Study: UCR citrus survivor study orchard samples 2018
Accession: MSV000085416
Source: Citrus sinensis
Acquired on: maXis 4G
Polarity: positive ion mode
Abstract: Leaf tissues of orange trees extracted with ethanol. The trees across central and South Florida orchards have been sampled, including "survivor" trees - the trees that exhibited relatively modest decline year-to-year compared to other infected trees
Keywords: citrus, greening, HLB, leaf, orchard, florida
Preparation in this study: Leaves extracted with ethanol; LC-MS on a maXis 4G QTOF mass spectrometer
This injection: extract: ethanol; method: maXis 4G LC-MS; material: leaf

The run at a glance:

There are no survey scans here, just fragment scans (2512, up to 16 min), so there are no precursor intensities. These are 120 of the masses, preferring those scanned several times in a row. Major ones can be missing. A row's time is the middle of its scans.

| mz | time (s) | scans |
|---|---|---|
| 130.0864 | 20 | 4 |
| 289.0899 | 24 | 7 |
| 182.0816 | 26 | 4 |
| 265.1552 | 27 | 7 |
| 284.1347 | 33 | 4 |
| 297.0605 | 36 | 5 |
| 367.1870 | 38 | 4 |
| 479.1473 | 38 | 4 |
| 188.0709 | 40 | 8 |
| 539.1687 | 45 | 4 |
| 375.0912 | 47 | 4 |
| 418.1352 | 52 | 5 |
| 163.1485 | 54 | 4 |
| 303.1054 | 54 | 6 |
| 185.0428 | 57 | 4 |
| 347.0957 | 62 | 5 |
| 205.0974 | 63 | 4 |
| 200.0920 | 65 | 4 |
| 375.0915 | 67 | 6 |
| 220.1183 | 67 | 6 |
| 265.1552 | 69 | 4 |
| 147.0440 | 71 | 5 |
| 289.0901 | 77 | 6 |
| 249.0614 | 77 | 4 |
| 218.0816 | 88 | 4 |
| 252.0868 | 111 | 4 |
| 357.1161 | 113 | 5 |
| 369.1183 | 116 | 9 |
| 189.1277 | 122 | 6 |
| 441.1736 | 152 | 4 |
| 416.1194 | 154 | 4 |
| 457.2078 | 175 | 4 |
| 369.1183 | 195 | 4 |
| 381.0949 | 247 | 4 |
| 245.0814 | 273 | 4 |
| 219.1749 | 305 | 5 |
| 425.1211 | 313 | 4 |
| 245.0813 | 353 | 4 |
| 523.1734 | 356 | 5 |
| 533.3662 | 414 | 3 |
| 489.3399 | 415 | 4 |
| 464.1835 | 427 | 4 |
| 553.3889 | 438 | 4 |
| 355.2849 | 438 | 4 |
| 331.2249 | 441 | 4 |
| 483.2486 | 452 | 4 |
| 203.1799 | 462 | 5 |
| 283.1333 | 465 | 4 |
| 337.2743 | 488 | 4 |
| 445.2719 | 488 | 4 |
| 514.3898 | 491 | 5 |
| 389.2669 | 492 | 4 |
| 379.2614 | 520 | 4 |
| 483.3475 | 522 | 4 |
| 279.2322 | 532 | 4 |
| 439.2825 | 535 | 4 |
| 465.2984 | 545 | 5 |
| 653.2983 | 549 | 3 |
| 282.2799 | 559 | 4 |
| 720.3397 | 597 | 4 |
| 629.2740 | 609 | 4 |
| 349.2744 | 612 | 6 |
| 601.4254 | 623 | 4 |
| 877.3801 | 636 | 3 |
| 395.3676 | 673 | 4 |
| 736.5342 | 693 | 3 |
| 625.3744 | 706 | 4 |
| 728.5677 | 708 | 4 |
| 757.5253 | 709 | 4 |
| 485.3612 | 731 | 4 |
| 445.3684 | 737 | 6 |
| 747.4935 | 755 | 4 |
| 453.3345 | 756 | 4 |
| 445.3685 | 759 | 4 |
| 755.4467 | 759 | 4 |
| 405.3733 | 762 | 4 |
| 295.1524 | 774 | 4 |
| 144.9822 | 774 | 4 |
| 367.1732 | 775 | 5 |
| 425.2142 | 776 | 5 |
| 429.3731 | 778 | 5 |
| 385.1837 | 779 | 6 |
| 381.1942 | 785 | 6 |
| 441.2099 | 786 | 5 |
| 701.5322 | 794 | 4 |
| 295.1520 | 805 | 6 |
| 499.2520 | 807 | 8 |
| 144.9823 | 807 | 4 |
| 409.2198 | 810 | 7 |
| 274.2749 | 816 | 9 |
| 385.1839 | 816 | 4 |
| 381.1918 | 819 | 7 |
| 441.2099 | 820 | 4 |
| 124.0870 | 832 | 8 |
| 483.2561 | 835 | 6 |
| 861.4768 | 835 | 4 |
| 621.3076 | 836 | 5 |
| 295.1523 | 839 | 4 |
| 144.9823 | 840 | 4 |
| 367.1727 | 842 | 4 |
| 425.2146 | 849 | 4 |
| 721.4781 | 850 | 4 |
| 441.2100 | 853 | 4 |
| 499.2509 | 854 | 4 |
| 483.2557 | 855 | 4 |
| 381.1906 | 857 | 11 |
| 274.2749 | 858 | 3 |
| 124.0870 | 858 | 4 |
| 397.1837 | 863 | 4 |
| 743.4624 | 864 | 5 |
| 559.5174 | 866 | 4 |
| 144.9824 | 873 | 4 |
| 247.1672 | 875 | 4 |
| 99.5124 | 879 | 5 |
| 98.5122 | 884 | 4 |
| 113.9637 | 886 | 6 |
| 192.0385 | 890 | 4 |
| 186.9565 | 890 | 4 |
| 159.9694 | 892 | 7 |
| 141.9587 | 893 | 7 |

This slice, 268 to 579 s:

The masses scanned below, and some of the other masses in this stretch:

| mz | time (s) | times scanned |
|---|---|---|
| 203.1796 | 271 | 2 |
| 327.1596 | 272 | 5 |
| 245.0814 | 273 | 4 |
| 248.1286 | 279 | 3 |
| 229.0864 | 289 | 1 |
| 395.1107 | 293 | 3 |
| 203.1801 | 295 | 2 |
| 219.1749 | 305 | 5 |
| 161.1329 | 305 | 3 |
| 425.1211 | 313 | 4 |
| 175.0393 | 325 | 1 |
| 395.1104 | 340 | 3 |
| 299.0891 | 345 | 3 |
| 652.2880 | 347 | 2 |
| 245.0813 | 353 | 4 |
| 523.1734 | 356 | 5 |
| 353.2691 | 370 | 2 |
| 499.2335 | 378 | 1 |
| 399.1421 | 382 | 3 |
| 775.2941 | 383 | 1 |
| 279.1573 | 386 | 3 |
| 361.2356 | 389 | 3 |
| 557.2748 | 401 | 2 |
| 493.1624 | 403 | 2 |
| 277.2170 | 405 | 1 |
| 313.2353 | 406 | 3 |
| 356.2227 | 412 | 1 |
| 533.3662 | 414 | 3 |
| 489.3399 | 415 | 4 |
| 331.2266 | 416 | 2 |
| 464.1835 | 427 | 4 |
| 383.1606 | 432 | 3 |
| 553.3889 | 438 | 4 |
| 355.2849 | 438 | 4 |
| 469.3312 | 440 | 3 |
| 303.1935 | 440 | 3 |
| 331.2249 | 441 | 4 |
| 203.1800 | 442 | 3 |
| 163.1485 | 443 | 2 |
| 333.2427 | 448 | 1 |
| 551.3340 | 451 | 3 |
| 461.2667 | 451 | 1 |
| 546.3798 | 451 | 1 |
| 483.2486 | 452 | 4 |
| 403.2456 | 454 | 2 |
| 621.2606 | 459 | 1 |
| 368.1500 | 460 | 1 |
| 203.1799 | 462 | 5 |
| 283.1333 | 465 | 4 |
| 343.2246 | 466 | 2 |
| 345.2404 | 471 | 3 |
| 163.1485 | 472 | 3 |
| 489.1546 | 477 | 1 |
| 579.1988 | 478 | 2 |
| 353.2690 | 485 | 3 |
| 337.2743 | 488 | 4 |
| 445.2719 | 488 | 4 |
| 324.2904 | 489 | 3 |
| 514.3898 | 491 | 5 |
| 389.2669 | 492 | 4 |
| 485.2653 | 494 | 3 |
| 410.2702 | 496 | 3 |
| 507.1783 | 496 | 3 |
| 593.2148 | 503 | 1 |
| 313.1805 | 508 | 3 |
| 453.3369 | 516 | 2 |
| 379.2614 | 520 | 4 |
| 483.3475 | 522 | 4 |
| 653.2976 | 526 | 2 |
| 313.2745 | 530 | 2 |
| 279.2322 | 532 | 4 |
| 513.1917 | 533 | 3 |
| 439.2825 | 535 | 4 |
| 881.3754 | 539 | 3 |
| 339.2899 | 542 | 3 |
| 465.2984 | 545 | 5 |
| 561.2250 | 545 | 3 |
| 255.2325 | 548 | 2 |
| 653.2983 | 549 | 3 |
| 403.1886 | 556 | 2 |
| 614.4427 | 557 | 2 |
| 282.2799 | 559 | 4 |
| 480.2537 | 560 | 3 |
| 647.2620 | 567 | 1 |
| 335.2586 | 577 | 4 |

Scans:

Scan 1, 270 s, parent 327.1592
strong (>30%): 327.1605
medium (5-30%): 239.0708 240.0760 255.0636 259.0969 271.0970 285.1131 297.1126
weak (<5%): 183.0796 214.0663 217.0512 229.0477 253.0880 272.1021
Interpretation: Likely formula C20H22O4 ([M+H]+, ion C20H23O4+). (p = 0.96).
Ranked candidates for C20H22O4 [M+H]+: 0.29 Dentatin, C=CC(C)(C)c1c2c(c(OC)c3ccc(=O)oc13)C=CC(C)(C)O2; 0.17 C=CC(C)(C)c1c(OC)c2c(c3ccc(=O)oc13)OC(C)(C)C=C2; 0.54 other
Peaks: 327.1605 precursor; 297.1126 C18H17O4+ (loss of C2H6); 285.1131 C17H17O4+ (loss of C3H6); 271.0970 C16H15O4+ (loss of C4H8); 259.0969 C15H15O4+ (loss of C5H8); 239.0708 C15H11O3+ (loss of C5H12O)

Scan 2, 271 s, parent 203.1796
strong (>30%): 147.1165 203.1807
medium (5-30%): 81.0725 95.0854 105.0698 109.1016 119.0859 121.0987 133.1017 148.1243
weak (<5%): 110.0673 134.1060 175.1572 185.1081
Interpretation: Ion formula C15H23+; adduct and structure open. (p = 1.00).
Peaks: 203.1807 precursor; 148.1243 C11H16+•; 147.1165 C11H15+ (loss of C4H8); 133.1017 C10H13+ (loss of C5H10); 119.0859 C9H11+ (loss of C6H12); 109.1016 C8H13+ (loss of C7H10); 105.0698 C8H9+ (loss of C7H14); 95.0854 C7H11+

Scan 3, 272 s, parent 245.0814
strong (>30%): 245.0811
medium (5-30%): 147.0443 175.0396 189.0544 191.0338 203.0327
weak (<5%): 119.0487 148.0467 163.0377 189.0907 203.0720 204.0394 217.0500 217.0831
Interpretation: Ion formula C14H13O4+; adduct and structure open. (p = 1.00). Class: Coumarins and derivatives. May be an in-source fragment.
Peaks: 245.0811 precursor; 217.0500 C12H9O4+ (loss of C2H4); 191.0338 C10H7O4+ (loss of C4H6); 189.0907 C12H13O2+ (loss of C2O2); 189.0544 C11H9O3+ (loss of C3H4O); 175.0396 C10H7O3+ (loss of C4H6O); 147.0443 C9H7O2+ (loss of C5H6O2); 119.0487 C8H7O+

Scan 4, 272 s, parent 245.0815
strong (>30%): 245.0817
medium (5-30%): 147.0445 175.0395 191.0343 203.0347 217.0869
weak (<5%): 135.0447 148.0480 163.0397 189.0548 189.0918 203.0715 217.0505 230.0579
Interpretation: Ion formula C14H13O4+; adduct and structure open. (p = 1.00). Class: Coumarins and derivatives. May be an in-source fragment.
Peaks: 245.0817 precursor; 230.0579 C13H10O4+•; 217.0869 C13H13O3+ (loss of CO); 217.0505 C12H9O4+ (loss of C2H4); 203.0347 C11H7O4+ (loss of C3H6); 191.0343 C10H7O4+ (loss of C4H6); 189.0918 C12H13O2+ (loss of C2O2); 189.0548 C11H9O3+ (loss of C3H4O); 175.0395 C10H7O3+ (loss of C4H6O); 163.0397 C9H7O3+ (loss of C5H6O); 147.0445 C9H7O2+ (loss of C5H6O2); 135.0447 C8H7O2+

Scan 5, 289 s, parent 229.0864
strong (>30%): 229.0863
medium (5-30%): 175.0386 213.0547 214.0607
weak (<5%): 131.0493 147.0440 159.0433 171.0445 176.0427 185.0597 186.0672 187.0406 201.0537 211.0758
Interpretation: Likely formula C14H12O3 ([M+H]+, ion C14H13O3+). (p = 0.98). Class: Coumarins and derivatives.
Ranked candidates for C14H12O3 [M+H]+: 0.19 Seselin, CC1(C)C=Cc2c(ccc3ccc(=O)oc23)O1; 0.11 Xanthyletin, CC1(C)C=Cc2cc3ccc(=O)oc3cc2O1; 0.70 other
Peaks: 229.0863 precursor; 213.0547 C13H9O3+ (loss of CH4); 211.0758 C14H11O2+ (loss of H2O); 186.0672 C12H10O2+•; 185.0597 C12H9O2+ (loss of C2H4O); 175.0386 C10H7O3+ (loss of C4H6); 171.0445 C11H7O2+ (loss of C3H6O); 159.0433 C10H7O2+ (loss of C4H6O); 147.0440 C9H7O2+ (loss of C5H6O); 131.0493 C9H7O+ (loss of C5H6O2)

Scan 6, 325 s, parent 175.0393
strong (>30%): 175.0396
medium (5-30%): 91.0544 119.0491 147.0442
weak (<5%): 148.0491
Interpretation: Ion formula C10H7O3+; adduct and structure open. (p = 1.00).
Peaks: 175.0396 precursor; 147.0442 C9H7O2+ (loss of CO); 119.0491 C8H7O+ (loss of C2O2); 91.0544 C7H7+ (loss of C3O3)

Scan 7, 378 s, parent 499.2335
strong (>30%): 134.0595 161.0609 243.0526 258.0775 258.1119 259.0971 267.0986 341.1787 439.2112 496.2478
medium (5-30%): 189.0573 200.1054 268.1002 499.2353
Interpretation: Losses from the precursor: C2H4O2 to 439.2112.

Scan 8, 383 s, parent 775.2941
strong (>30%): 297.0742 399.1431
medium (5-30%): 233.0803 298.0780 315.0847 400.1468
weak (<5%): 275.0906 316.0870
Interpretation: Ion formula C40H48NaO14+; adduct and structure open. (p = 0.92). Class: Coumarins and derivatives.
Peaks: 315.0847 C15H16NaO6+; 297.0742 C15H14NaO5+; 233.0803 C13H13O4+

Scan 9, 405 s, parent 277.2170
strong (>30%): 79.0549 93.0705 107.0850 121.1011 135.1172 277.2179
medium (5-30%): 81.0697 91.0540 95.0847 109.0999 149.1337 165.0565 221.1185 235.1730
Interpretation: Ion formula C18H29O2+; adduct and structure open. (p = 1.00).
Peaks: 277.2179 precursor; 135.1172 C10H15+; 121.1011 C9H13+; 107.0850 C8H11+; 95.0847 C7H11+; 93.0705 C7H9+; 91.0540 C7H7+; 81.0697 C6H9+; 79.0549 C6H7+

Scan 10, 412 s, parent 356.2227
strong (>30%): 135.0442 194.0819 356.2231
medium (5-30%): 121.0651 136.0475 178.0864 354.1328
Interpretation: Ion formula C22H30NO3+; adduct and structure open. (p = 0.93).
Peaks: 356.2231 precursor; 194.0819 C10H12NO3+; 178.0864 C10H12NO2+; 135.0442 C8H7O2+; 121.0651 C8H9O+

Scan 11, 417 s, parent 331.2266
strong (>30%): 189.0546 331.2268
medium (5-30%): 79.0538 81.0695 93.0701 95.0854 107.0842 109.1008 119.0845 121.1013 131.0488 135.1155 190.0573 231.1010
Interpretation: Ion formula C21H31O3+; adduct and structure open. (p = 0.99).
Peaks: 331.2268 precursor; 231.1010 C14H15O3+; 189.0546 C11H9O3+; 131.0488 C9H7O+; 121.1013 C9H13+; 109.1008 C8H13+; 95.0854 C7H11+; 93.0701 C7H9+; 81.0695 C6H9+; 79.0538 C6H7+

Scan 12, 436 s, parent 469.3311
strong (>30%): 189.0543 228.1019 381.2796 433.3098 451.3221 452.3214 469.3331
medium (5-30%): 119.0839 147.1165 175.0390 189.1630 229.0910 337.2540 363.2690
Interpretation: Ion formula C30H45O4+; adduct and structure open. (p = 1.00).
Peaks: 469.3331 precursor; 451.3221 C30H43O3+ (loss of H2O); 433.3098 C30H41O2+ (loss of 2 H2O); 381.2796 C26H37O2+ (loss of C4H8O2); 363.2690 C26H35O+; 337.2540 C24H33O+; 189.1630 C14H21+; 189.0543 C11H9O3+; 175.0390 C10H7O3+; 147.1165 C11H15+

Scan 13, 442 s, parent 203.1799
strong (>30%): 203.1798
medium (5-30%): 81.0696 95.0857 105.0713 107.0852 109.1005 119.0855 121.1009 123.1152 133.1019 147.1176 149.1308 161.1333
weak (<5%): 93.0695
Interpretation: Ion formula C15H23+; adduct and structure open. (p = 1.00).
Peaks: 203.1798 precursor; 161.1333 C12H17+ (loss of C3H6); 147.1176 C11H15+ (loss of C4H8); 133.1019 C10H13+ (loss of C5H10); 121.1009 C9H13+ (loss of C6H10); 119.0855 C9H11+ (loss of C6H12); 109.1005 C8H13+ (loss of C7H10); 107.0852 C8H11+ (loss of C7H12); 95.0857 C7H11+; 93.0695 C7H9+; 81.0696 C6H9+

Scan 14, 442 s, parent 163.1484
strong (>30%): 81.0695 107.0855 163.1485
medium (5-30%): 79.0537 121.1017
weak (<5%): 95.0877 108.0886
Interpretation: Ion formula C12H19+; adduct and structure open. (p = 1.00).
Peaks: 163.1485 precursor; 121.1017 C9H13+ (loss of C3H6); 107.0855 C8H11+ (loss of C4H8); 81.0695 C6H9+ (loss of C6H10); 79.0537 C6H7+ (loss of C6H12)

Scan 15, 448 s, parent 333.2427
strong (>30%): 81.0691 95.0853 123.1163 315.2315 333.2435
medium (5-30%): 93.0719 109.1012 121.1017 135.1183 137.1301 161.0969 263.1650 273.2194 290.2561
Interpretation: Ion formula C21H33O3+; adduct and structure open. (p = 0.99).
Peaks: 333.2435 precursor; 315.2315 C21H31O2+ (loss of H2O); 263.1650 C16H23O3+ (loss of C5H10); 161.0969 C11H13O+; 123.1163 C9H15+; 121.1017 C9H13+; 109.1012 C8H13+; 95.0853 C7H11+; 81.0691 C6H9+

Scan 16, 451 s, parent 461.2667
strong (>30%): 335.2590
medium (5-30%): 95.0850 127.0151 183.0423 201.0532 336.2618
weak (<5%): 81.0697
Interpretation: Likely formula C23H41O7P ([M+H]+, ion C23H42O7P+). (p = 0.99). Class: Glycerophospholipids.
Ranked candidates for C23H41O7P [M+H]+: 0.44 CCC=CCC=CCC=CCCCCCCCC(=O)OCC(O)COP(=O)(O)OCC; 0.04 CCC=CCC=CCC=CCCCCCCCC(=O)OC(CO)COP(=O)(O)OCC (in silico); 0.52 other
Peaks: 335.2590 C21H35O3+; 201.0532 C5H14O6P+; 183.0423 C5H12O5P+; 127.0151 C2H8O4P+; 95.0850 C7H11+; 81.0697 C6H9+

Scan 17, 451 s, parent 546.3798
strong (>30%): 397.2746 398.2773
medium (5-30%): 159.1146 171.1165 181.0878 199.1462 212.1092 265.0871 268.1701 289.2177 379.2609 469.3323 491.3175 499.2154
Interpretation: Likely formula C32H48O6 ([M+NH4]+, ion C32H52NO6+). (p = 0.95).
Peaks: 469.3323 C30H45O4+ (loss of C2H7NO2); 397.2746 C26H37O3+; 268.1701 C18H22NO+; 265.0871 C17H13O3+; 171.1165 C13H15+

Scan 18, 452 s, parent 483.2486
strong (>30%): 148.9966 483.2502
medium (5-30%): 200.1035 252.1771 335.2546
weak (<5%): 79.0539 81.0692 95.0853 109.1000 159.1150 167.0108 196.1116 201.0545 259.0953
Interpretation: Elutes with scan 16, and together they fit one molecule, C23H41O7P, as [M+H]+ there and [M+Na]+ here. The ion is then C23H41NaO7P+.
Peaks: 483.2502 precursor; 259.0953 C8H20O7P+; 201.0545 C12H9O3+; 148.9966 C2H7NaO4P+; 95.0853 C7H11+; 81.0692 C6H9+; 79.0539 C6H7+

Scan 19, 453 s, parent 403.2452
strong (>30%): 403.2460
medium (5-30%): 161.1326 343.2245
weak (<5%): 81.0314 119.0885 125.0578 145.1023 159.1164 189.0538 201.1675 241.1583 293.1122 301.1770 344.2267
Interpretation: Likely formula C22H36O5 ([M+Na]+, ion C22H36NaO5+). (p = 0.97). Class: Prenol lipids.
Peaks: 403.2460 precursor; 343.2245 C20H32NaO3+ (loss of C2H4O2); 301.1770 C17H26NaO3+; 161.1326 C12H17+; 159.1164 C12H15+; 125.0578 C5H10NaO2+; 81.0314 C3H6NaO+

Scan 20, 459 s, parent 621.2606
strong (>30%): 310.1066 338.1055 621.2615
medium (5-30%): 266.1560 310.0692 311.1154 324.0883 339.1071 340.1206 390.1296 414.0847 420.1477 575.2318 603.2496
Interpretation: Ion C27H35F2N8O7+; neutral C27H34F2N8O7, RDBE 14; structure open.
Peaks: 621.2615 precursor; 603.2496 C27H33F2N8O6+ (loss of H2O); 575.2318 C26H31F2N7O6+•; 420.1477 C19H20F2N5O4+

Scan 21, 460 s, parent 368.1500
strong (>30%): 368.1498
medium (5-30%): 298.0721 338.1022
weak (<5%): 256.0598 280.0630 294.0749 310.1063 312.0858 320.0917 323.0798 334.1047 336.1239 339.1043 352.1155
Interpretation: Likely formula C21H21NO5 ([M+H]+, ion C21H22NO5+). (p = 0.97). Class: Quinolines and derivatives.
Peaks: 368.1498 precursor; 338.1022 C19H16NO5+ (loss of C2H6); 336.1239 C20H18NO4+ (loss of CH4O); 320.0917 C19H14NO4+; 298.0721 C16H12NO5+ (loss of C5H10); 256.0598 C14H10NO4+

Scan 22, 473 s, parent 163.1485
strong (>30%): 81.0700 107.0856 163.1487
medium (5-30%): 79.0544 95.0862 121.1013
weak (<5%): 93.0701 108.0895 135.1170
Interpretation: Ion formula C12H19+; adduct and structure open. (p = 1.00).
Peaks: 163.1487 precursor; 135.1170 C10H15+ (loss of C2H4); 121.1013 C9H13+ (loss of C3H6); 107.0856 C8H11+ (loss of C4H8); 95.0862 C7H11+ (loss of C5H8); 93.0701 C7H9+ (loss of C5H10); 81.0700 C6H9+ (loss of C6H10); 79.0544 C6H7+ (loss of C6H12)

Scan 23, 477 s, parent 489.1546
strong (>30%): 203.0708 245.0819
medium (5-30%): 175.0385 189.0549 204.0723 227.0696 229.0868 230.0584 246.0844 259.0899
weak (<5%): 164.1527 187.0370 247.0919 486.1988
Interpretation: Ion formula C28H25O8+; adduct and structure open. (p = 0.97). Class: Coumarins and derivatives.
Peaks: 245.0819 C14H13O4+; 229.0868 C14H13O3+; 227.0696 C14H11O3+; 203.0708 C12H11O3+; 189.0549 C11H9O3+; 175.0385 C10H7O3+

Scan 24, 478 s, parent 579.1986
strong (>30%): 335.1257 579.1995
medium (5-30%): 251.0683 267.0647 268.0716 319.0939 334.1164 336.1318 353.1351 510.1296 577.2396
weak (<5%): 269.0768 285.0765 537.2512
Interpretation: Likely formula C33H32O8 ([M+Na]+, ion C33H32NaO8+). (p = 0.95).
Ranked candidates for C33H32O8 [M+Na]+: 0.09 C=CC(C)(C)c1c2c(c(OC3c4c(ccc5ccc(=O)oc45)OC(C)(C)C3O)c3ccc(=O)oc13)C=CC(C)(C)O2; 0.03 C=CC(C)(C)c1c2c(cc3ccc(=O)oc13)C(OC1c3c(ccc4ccc(=O)oc34)OC(C)(C)C1O)=CC(C)(C)O2; 0.88 other
Peaks: 579.1995 precursor; 510.1296 C28H23NaO8+•; 353.1351 C19H22NaO5+; 335.1257 C19H20NaO4+; 319.0939 C18H16NaO4+; 285.0765 C16H13O5+; 268.0716 C14H13NaO4+•; 267.0647 C16H11O4+; 251.0683 C14H12NaO3+

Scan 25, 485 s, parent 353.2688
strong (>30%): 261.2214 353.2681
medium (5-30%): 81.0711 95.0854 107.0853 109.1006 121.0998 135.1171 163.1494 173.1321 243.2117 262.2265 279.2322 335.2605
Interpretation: Likely formula C21H36O4 ([M+H]+, ion C21H37O4+). (p = 1.00). Class: Fatty Acyls.
Peaks: 353.2681 precursor; 279.2322 C18H31O2+ (loss of C3H6O2); 261.2214 C18H29O+ (loss of C3H8O3); 243.2117 C18H27+; 173.1321 C13H17+; 135.1171 C10H15+; 109.1006 C8H13+; 107.0853 C8H11+; 95.0854 C7H11+

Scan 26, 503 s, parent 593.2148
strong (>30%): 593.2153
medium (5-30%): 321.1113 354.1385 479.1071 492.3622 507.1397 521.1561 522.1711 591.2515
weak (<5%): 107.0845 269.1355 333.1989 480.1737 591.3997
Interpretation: Unassigned.

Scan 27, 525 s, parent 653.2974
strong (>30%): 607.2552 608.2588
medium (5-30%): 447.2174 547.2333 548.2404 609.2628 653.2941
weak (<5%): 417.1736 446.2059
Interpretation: Likely formula C37H40N4O7 ([M+H]+, ion C37H41N4O7+). (p = 0.95). Class: Tetrapyrroles and derivatives.
Peaks: 653.2941 precursor; 607.2552 C35H35N4O6+ (loss of C2H6O); 548.2404 C30H34N3O7+; 547.2333 C33H31N4O4+

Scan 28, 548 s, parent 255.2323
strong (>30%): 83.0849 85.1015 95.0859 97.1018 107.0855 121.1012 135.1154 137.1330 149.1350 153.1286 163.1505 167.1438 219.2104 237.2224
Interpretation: Ion formula C16H31O2+; adduct and structure open. (p = 1.00).
Peaks: 237.2224 C16H29O+ (loss of H2O); 219.2104 C16H27+ (loss of 2 H2O); 167.1438 C11H19O+ (loss of C5H12O); 137.1330 C10H17+; 121.1012 C9H13+; 107.0855 C8H11+; 97.1018 C7H13+; 95.0859 C7H11+; 85.1015 C6H13+; 83.0849 C6H11+

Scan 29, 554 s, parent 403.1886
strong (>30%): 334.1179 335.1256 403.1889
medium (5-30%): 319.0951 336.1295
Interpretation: Likely formula C24H28O4 ([M+Na]+, ion C24H28NaO4+). (p = 0.98).
Ranked candidates for C24H28O4 [M+Na]+: 0.26 Ponfolin, C=CC(C)(C)Oc1c2c(c(C(C)(C)C=C)c3oc(=O)ccc13)OC(C)(C)C=C2; 0.04 Clausarin, C=CC(C)(C)c1cc2c(O)c3c(c(C(C)(C)C=C)c2oc1=O)OC(C)(C)C=C3; 0.70 other
Peaks: 403.1889 precursor; 335.1256 C19H20NaO4+ (loss of C5H8); 334.1179 C19H19NaO4+•; 319.0951 C18H16NaO4+ (loss of C6H12)

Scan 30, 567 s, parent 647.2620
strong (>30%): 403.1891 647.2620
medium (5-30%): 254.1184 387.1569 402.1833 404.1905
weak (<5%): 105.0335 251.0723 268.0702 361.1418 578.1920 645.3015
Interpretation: Likely formula C38H40O8 ([M+Na]+, ion C38H40NaO8+). (p = 0.97). Class: Coumarins and derivatives.
Ranked candidates for C38H40O8 [M+Na]+: 0.30 C=CC(C)(C)c1cc2c(OC3c4c(ccc5ccc(=O)oc45)OC(C)(C)C3O)c3c(c(C(C)(C)C=C)c2oc1=O)OC(C)(C)C=C3; 0.70 other
Peaks: 647.2620 precursor; 403.1891 C24H28NaO4+; 402.1833 C26H26O4+•; 387.1569 C23H24NaO4+; 361.1418 C21H22NaO4+; 105.0335 C7H5O+

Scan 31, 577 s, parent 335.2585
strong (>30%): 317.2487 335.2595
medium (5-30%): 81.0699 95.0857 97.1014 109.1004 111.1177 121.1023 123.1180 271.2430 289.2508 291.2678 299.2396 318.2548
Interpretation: Ion formula C21H35O3+; adduct and structure open. (p = 0.99).
Peaks: 335.2595 precursor; 317.2487 C21H33O2+ (loss of H2O); 291.2678 C20H35O+ (loss of CO2); 271.2430 C20H31+ (loss of CH2O2 + H2O); 121.1023 C9H13+; 111.1177 C8H15+; 109.1004 C8H13+; 97.1014 C7H13+; 95.0857 C7H11+; 81.0699 C6H9+

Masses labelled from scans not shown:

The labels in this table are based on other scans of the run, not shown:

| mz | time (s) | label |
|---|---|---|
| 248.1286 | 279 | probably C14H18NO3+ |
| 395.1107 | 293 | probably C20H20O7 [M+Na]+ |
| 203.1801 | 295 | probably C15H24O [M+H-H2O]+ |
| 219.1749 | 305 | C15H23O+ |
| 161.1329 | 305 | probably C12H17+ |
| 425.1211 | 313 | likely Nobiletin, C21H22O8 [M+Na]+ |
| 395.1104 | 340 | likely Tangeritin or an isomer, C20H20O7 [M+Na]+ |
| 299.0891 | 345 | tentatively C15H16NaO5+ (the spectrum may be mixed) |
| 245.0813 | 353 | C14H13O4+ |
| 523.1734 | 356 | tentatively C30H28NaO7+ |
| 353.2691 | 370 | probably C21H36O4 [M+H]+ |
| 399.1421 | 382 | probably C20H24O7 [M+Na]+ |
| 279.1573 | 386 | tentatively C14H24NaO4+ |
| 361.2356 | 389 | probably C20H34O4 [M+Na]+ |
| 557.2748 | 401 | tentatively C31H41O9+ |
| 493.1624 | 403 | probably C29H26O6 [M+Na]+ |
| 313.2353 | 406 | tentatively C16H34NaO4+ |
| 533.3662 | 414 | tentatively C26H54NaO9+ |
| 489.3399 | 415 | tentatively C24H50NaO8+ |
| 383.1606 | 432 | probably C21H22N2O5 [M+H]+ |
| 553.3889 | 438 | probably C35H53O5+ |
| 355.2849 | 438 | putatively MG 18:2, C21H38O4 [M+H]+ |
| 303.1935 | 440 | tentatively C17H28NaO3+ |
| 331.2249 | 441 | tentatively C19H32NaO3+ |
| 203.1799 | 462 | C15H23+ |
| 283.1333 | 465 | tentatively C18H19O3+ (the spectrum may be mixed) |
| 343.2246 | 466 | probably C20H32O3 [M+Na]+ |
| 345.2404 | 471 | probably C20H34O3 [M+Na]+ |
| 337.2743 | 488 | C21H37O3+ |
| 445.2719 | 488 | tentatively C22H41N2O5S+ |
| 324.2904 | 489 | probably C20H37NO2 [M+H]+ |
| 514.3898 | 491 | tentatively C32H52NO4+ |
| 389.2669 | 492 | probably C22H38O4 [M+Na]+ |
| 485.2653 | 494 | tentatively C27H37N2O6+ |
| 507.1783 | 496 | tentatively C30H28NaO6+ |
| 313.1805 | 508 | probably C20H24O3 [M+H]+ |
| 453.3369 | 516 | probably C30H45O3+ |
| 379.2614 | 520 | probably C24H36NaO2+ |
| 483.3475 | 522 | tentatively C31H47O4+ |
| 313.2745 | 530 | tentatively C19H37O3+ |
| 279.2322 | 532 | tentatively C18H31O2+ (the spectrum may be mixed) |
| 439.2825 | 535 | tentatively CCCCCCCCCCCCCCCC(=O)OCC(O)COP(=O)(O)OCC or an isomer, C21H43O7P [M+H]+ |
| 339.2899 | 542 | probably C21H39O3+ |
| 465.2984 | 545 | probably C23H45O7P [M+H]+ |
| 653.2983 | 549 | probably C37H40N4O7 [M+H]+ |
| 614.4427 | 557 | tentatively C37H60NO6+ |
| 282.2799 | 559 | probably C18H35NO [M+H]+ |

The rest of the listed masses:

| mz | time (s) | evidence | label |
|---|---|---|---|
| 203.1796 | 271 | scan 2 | C15H23+ |
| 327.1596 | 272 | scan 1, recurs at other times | probably C20H22O4 [M+H]+ (perhaps background, or a peak's tail) |
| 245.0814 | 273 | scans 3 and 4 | C14H13O4+ |
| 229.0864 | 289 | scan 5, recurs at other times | probably C14H12O3 [M+H]+ (perhaps background, or a peak's tail) |
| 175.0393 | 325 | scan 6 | C10H7O3+ |
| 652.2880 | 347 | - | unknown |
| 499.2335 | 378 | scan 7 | unknown |
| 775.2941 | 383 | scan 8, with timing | probably [2M+Na]+ of the molecule that gives 399.1421 (C20H24O7) |
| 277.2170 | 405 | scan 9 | C18H29O2+ |
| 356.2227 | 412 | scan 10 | C22H30NO3+ |
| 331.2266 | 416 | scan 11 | C21H31O3+ |
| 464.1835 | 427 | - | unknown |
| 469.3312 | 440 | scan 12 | C30H45O4+ |
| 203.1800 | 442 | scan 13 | C15H23+ |
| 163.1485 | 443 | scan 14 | C12H19+ |
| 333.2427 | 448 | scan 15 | C21H33O3+ |
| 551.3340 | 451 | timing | probably [M+Na]+ of the molecule that gives 546.3798 (C32H48O6) |
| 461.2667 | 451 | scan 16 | probably C23H41O7P [M+H]+ |
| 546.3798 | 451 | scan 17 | probably C32H48O6 [M+NH4]+ |
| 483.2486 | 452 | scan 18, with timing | probably [M+Na]+ of the molecule that gives 461.2667 (C23H41O7P) |
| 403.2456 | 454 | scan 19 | probably C22H36O5 [M+Na]+ |
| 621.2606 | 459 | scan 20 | C27H35F2N8O7+ |
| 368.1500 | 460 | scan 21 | probably C21H21NO5 [M+H]+ |
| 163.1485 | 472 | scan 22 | C12H19+ |
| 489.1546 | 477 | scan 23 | C28H25O8+ |
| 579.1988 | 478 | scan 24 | probably C33H32O8 [M+Na]+ |
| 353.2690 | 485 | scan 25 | probably C21H36O4 [M+H]+ |
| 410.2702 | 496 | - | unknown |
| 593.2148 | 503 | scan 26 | unknown |
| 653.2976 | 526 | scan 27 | probably C37H40N4O7 [M+H]+ |
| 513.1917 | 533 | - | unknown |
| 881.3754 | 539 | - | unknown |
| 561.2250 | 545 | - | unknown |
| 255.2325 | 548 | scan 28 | C16H31O2+ |
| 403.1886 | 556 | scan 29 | probably C24H28O4 [M+Na]+ |
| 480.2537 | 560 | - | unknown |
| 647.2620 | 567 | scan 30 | probably C38H40O8 [M+Na]+ |
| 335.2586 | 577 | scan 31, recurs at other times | C21H35O3+ (perhaps background, or a peak's tail) |

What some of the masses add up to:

- At 382 s, 2 masses probably come from one molecule, C20H24O7: 399.1421 [M+Na]+ and 775.2941 [2M+Na]+.
- At 451 s, 2 masses probably come from one molecule, C23H41O7P: 461.2667 [M+H]+ and 483.2486 [M+Na]+.
- At 451 s, 2 masses probably come from one molecule, C32H48O6: 546.3798 [M+NH4]+ and 551.3340 [M+Na]+.